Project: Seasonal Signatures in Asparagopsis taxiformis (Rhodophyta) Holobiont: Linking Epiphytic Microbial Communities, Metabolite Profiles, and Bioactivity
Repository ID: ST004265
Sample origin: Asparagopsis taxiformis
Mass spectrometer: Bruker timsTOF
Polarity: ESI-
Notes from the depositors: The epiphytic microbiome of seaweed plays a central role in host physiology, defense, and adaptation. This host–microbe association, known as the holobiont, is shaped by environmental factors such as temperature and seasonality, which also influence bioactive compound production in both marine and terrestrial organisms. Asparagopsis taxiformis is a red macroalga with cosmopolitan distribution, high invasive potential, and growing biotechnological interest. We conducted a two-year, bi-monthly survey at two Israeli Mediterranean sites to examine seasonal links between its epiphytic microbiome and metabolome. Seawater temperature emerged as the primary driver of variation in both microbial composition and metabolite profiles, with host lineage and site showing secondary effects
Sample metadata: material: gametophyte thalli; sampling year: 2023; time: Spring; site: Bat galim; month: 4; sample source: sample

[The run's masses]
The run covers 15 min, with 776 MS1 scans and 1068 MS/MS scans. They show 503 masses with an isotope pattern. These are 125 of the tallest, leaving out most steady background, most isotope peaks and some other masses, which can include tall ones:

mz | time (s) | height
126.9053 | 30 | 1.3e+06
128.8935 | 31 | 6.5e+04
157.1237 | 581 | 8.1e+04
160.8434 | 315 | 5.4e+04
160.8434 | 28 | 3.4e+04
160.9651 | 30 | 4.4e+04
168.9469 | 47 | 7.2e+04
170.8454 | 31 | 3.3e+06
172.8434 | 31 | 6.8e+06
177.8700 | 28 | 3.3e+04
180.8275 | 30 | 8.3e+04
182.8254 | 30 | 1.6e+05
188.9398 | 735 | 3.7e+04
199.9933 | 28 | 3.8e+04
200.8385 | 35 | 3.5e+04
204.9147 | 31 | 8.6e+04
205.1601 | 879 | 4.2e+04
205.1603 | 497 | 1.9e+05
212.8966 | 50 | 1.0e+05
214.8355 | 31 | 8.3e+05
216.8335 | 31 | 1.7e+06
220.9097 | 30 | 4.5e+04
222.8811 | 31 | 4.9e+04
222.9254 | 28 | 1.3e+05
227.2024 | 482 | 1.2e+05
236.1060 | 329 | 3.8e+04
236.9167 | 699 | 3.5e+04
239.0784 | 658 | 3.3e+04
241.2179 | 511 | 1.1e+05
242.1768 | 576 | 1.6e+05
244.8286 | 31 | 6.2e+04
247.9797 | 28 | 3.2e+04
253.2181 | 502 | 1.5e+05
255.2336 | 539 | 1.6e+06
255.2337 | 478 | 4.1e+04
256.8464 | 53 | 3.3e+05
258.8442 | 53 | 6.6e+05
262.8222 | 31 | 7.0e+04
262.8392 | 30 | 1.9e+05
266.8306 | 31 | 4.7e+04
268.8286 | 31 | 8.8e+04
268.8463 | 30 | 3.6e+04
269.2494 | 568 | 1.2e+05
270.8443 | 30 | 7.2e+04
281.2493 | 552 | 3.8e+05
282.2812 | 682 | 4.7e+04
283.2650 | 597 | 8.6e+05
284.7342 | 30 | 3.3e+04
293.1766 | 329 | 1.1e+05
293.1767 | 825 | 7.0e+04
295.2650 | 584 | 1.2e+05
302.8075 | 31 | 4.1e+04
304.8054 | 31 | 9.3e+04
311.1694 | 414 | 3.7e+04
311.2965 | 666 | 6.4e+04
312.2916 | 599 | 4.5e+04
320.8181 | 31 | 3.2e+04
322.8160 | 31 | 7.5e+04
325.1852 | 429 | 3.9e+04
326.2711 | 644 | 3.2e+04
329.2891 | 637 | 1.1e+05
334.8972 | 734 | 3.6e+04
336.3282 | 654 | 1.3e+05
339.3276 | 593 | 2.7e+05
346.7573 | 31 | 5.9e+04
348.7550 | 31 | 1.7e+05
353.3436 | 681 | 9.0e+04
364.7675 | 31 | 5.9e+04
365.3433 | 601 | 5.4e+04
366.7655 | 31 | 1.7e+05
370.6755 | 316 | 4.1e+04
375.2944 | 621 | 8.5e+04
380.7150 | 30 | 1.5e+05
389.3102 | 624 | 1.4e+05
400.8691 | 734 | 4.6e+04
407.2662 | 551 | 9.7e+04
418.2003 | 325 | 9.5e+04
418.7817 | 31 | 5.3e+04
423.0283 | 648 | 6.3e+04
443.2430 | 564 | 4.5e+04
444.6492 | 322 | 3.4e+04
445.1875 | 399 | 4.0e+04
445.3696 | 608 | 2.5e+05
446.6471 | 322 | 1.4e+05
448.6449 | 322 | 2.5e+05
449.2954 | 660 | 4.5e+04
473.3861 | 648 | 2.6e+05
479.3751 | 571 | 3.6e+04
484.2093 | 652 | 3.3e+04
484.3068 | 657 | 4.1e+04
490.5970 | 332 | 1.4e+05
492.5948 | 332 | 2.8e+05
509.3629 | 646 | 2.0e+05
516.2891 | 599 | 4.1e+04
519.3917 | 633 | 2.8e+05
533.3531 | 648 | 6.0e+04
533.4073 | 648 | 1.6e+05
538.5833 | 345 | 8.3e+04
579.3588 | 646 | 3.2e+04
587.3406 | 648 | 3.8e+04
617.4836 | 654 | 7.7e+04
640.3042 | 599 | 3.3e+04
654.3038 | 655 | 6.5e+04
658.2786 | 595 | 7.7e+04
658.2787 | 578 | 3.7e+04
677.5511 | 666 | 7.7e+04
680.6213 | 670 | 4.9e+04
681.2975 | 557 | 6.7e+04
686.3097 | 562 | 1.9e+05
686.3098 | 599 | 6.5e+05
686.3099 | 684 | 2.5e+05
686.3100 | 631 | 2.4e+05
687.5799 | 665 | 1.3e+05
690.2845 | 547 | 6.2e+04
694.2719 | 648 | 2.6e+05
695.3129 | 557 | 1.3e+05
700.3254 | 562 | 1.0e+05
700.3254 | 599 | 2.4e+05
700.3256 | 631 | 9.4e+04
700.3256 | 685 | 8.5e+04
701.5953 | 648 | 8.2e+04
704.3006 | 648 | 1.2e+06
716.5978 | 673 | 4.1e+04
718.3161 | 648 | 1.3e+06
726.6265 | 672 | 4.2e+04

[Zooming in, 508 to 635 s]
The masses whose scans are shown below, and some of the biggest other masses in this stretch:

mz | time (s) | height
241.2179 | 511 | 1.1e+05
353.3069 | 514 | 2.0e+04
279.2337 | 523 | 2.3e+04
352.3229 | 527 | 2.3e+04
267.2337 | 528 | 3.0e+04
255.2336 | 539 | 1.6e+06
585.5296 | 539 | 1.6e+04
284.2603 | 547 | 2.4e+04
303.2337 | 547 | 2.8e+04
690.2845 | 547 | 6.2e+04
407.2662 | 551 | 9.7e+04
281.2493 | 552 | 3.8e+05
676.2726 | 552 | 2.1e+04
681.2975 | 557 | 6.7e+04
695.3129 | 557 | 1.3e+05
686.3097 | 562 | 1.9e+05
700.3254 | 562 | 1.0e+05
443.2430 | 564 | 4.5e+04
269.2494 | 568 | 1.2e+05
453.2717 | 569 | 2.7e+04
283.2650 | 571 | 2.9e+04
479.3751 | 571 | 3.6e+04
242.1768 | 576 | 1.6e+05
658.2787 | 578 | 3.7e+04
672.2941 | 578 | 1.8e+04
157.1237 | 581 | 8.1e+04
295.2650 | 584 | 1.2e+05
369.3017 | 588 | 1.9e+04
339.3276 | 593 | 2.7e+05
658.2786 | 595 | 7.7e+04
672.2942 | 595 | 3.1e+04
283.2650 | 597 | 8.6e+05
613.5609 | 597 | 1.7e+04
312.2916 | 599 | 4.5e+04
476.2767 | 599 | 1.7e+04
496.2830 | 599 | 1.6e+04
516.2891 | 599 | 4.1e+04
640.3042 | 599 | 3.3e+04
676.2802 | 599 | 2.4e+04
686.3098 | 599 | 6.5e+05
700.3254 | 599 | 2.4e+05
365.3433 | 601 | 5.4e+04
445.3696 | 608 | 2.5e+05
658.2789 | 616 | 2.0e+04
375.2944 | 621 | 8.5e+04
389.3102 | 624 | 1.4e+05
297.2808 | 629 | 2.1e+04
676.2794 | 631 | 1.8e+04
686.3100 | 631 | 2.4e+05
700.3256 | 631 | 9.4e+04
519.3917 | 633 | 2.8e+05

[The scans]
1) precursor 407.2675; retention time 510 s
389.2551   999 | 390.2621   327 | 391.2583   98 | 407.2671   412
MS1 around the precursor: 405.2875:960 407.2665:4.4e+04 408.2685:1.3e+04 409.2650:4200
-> Tentative composition C20H39O8-. This scan alone may not settle the call.
Fragment ions: 389.2551 C20H37O7- (loss of H2O); 407.2671 C20H39O8- precursor

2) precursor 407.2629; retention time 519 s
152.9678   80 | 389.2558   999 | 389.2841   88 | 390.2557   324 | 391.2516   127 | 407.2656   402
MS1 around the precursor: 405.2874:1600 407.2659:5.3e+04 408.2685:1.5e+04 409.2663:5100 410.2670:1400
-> Tentative composition C24H39O3S-. This scan alone may not settle the call.

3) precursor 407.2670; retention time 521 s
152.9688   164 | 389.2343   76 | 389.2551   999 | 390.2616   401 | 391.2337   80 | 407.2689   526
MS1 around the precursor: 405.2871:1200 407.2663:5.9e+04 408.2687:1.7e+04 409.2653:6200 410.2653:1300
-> Mass differences fit H2O to 389.2551. Formula candidates: C20H39O8-, score 0.65. The first would be C20H40O8 as [M-H]-. Assuming C20H39O8-: assigned product ions: 391.2337 C19H35O8-, 389.2551 C20H37O7-.

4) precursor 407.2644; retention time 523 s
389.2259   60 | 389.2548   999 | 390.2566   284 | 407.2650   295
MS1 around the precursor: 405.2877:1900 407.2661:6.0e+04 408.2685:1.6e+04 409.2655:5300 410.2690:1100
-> Tentative composition C20H39O8-. This scan alone may not settle the call.
Fragment ions: 389.2548 C20H37O7- (loss of H2O); 407.2650 C20H39O8- precursor

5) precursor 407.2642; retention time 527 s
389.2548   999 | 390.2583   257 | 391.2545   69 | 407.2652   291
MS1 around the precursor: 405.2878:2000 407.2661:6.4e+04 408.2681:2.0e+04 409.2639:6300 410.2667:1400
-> Tentative composition C20H39O8-. This scan alone may not settle the call.
Fragment ions: 389.2548 C20H37O7- (loss of H2O); 407.2652 C20H39O8- precursor

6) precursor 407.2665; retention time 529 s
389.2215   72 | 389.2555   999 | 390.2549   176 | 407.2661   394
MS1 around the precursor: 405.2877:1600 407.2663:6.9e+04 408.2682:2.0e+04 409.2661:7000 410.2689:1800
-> Tentative composition C20H39O8-. This scan alone may not settle the call.
Fragment ions: 389.2555 C20H37O7- (loss of H2O); 407.2661 C20H39O8- precursor

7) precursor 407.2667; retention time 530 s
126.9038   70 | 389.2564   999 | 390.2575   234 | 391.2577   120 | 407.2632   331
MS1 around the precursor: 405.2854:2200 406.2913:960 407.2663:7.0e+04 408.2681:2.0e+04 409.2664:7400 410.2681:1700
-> Tentative composition C20H39O8-. This scan alone may not settle the call.

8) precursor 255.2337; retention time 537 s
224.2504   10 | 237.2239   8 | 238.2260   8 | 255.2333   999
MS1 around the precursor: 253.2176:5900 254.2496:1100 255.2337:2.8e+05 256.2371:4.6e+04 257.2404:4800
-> The ion is C16H31O2-. This scan alone may not settle the call.

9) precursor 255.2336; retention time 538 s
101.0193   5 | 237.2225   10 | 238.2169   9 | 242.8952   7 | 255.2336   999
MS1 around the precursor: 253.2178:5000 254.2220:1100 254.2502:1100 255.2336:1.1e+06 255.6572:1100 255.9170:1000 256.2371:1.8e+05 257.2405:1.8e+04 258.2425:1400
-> The ion is C16H31O2-.

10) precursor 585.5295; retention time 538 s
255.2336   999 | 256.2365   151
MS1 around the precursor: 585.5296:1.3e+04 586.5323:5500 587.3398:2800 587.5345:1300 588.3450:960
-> Formula candidates: C36H73O3S-, score 0.24.

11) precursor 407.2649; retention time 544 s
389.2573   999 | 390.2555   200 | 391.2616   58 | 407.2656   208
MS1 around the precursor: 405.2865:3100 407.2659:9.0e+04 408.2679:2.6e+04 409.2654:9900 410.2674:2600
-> The ion is C20H39O8-. This scan alone may not settle the call.

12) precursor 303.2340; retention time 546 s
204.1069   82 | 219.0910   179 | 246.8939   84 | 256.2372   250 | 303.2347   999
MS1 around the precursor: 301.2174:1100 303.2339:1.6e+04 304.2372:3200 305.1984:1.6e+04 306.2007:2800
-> Tentative composition C20H31O2-. This scan alone may not settle the call.

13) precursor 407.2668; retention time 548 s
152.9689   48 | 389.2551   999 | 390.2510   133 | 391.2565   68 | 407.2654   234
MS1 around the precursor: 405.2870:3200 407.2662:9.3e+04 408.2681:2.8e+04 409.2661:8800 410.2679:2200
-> The ion is C20H39O8-. This scan alone may not settle the call.
Fragment ions: 389.2551 C20H37O7- (loss of H2O); 407.2654 C20H39O8- precursor

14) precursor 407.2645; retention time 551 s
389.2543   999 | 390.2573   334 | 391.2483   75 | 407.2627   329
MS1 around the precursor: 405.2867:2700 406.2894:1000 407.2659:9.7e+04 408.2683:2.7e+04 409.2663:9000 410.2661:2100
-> The ion is C20H39O8-. This scan alone may not settle the call.
Fragment ions: 389.2543 C20H37O7- (loss of H2O); 407.2627 C20H39O8- precursor

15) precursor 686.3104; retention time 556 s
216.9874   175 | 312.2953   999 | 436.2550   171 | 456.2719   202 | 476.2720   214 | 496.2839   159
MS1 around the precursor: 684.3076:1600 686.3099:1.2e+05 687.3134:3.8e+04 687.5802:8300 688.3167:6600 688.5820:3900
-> Formula candidates: C36H49NO10P-, score 0.51. The first would be C36H50NO10P as [M-H]-.

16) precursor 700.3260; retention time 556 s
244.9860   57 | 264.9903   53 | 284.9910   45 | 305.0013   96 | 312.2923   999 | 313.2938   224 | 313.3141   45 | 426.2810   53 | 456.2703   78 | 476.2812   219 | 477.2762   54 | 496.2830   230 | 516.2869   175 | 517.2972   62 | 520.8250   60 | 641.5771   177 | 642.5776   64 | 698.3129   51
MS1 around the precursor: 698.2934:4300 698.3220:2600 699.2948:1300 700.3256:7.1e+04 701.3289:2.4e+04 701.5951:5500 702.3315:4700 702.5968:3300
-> Unassigned.

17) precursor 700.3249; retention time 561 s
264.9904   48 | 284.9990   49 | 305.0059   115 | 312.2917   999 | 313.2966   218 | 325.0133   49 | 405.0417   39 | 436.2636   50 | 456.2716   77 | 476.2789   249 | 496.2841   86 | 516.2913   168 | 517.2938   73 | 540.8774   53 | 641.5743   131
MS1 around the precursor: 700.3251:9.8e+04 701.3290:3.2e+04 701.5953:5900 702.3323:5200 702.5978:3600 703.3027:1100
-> No annotation.

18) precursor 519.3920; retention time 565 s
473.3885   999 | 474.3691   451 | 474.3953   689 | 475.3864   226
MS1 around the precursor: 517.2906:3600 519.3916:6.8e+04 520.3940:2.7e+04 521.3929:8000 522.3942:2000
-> The ion is C28H55O8-. This scan alone may not settle the call.

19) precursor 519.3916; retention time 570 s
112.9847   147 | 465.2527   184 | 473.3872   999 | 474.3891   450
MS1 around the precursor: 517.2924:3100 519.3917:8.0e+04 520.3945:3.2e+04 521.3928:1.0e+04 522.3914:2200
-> The ion is C28H55O8-. This scan alone may not settle the call.

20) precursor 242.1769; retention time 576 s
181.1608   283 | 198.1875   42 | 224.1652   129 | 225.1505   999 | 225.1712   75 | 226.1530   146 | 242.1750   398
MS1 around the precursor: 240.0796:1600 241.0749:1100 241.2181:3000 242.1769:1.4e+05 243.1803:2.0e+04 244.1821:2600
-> The ion is C13H24NO3-. This scan alone may not settle the call.
Fragment ions: 181.1608 C12H21O- (loss of CH3NO2); 224.1652 C13H22NO2- (loss of H2O); 225.1505 C13H21O3- (loss of NH3); 242.1750 C13H24NO3- precursor

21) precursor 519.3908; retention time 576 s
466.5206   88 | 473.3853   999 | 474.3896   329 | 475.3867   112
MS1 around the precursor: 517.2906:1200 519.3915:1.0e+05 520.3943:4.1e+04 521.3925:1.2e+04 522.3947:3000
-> The ion is C28H55O8-. This scan alone may not settle the call.
Fragment ions: 473.3853 C27H53O6- (loss of CH2O2)

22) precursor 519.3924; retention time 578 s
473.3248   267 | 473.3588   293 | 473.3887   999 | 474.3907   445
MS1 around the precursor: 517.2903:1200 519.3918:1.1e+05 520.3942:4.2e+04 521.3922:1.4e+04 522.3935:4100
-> The ion is C28H55O8-. This scan alone may not settle the call.

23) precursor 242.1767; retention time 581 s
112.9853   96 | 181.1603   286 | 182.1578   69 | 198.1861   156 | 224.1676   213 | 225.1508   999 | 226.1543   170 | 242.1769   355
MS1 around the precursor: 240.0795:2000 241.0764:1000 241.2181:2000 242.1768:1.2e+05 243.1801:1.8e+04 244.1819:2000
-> Ion C13H24NO3-, likely [M-H]- of C13H25NO3; structure open.

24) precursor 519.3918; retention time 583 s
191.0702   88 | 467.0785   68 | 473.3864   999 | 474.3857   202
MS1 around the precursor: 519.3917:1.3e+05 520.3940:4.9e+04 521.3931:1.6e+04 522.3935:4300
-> The ion is C28H55O8-. This scan alone may not settle the call.
Fragment ions: 473.3864 C27H53O6- (loss of CH2O2)

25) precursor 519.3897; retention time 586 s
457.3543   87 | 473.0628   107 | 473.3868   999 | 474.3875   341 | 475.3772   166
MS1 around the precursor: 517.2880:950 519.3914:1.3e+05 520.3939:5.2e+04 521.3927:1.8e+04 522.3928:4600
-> The ion is C28H55O8-. This scan alone may not settle the call.
Fragment ions: 457.3543 C26H49O6- (loss of C2H6O2); 473.3868 C27H53O6- (loss of CH2O2)

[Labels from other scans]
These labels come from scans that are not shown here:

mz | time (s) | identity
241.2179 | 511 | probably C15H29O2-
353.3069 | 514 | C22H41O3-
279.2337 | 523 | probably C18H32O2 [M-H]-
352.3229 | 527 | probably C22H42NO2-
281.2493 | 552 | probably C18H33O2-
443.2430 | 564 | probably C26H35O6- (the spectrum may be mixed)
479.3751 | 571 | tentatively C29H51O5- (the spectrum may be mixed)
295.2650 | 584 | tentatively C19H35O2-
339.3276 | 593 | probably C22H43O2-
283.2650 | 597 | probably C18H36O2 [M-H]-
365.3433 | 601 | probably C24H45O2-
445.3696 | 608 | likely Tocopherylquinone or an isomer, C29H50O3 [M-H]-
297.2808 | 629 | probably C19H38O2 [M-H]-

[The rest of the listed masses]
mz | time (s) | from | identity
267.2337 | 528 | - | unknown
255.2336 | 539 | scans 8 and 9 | probably C16H31O2-
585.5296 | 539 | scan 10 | unknown
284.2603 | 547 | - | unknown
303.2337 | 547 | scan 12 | tentatively C20H31O2-
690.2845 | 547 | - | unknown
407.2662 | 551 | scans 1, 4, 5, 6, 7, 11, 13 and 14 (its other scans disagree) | tentatively C20H39O8-
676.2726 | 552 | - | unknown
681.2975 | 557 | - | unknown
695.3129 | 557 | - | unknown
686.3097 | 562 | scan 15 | unknown
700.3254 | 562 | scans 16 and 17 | unknown
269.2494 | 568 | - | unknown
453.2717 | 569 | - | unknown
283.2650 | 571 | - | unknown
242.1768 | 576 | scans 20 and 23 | probably C13H25NO3 [M-H]-
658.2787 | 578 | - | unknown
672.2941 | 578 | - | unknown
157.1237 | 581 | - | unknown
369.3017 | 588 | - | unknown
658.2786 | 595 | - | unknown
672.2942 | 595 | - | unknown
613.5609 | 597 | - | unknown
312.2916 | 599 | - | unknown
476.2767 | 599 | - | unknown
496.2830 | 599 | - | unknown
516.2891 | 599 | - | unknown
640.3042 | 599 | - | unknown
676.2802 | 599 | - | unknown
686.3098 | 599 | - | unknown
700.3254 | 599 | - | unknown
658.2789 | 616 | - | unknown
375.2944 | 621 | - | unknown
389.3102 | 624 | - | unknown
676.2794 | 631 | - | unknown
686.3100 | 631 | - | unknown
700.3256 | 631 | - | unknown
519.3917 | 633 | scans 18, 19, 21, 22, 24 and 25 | probably C28H55O8-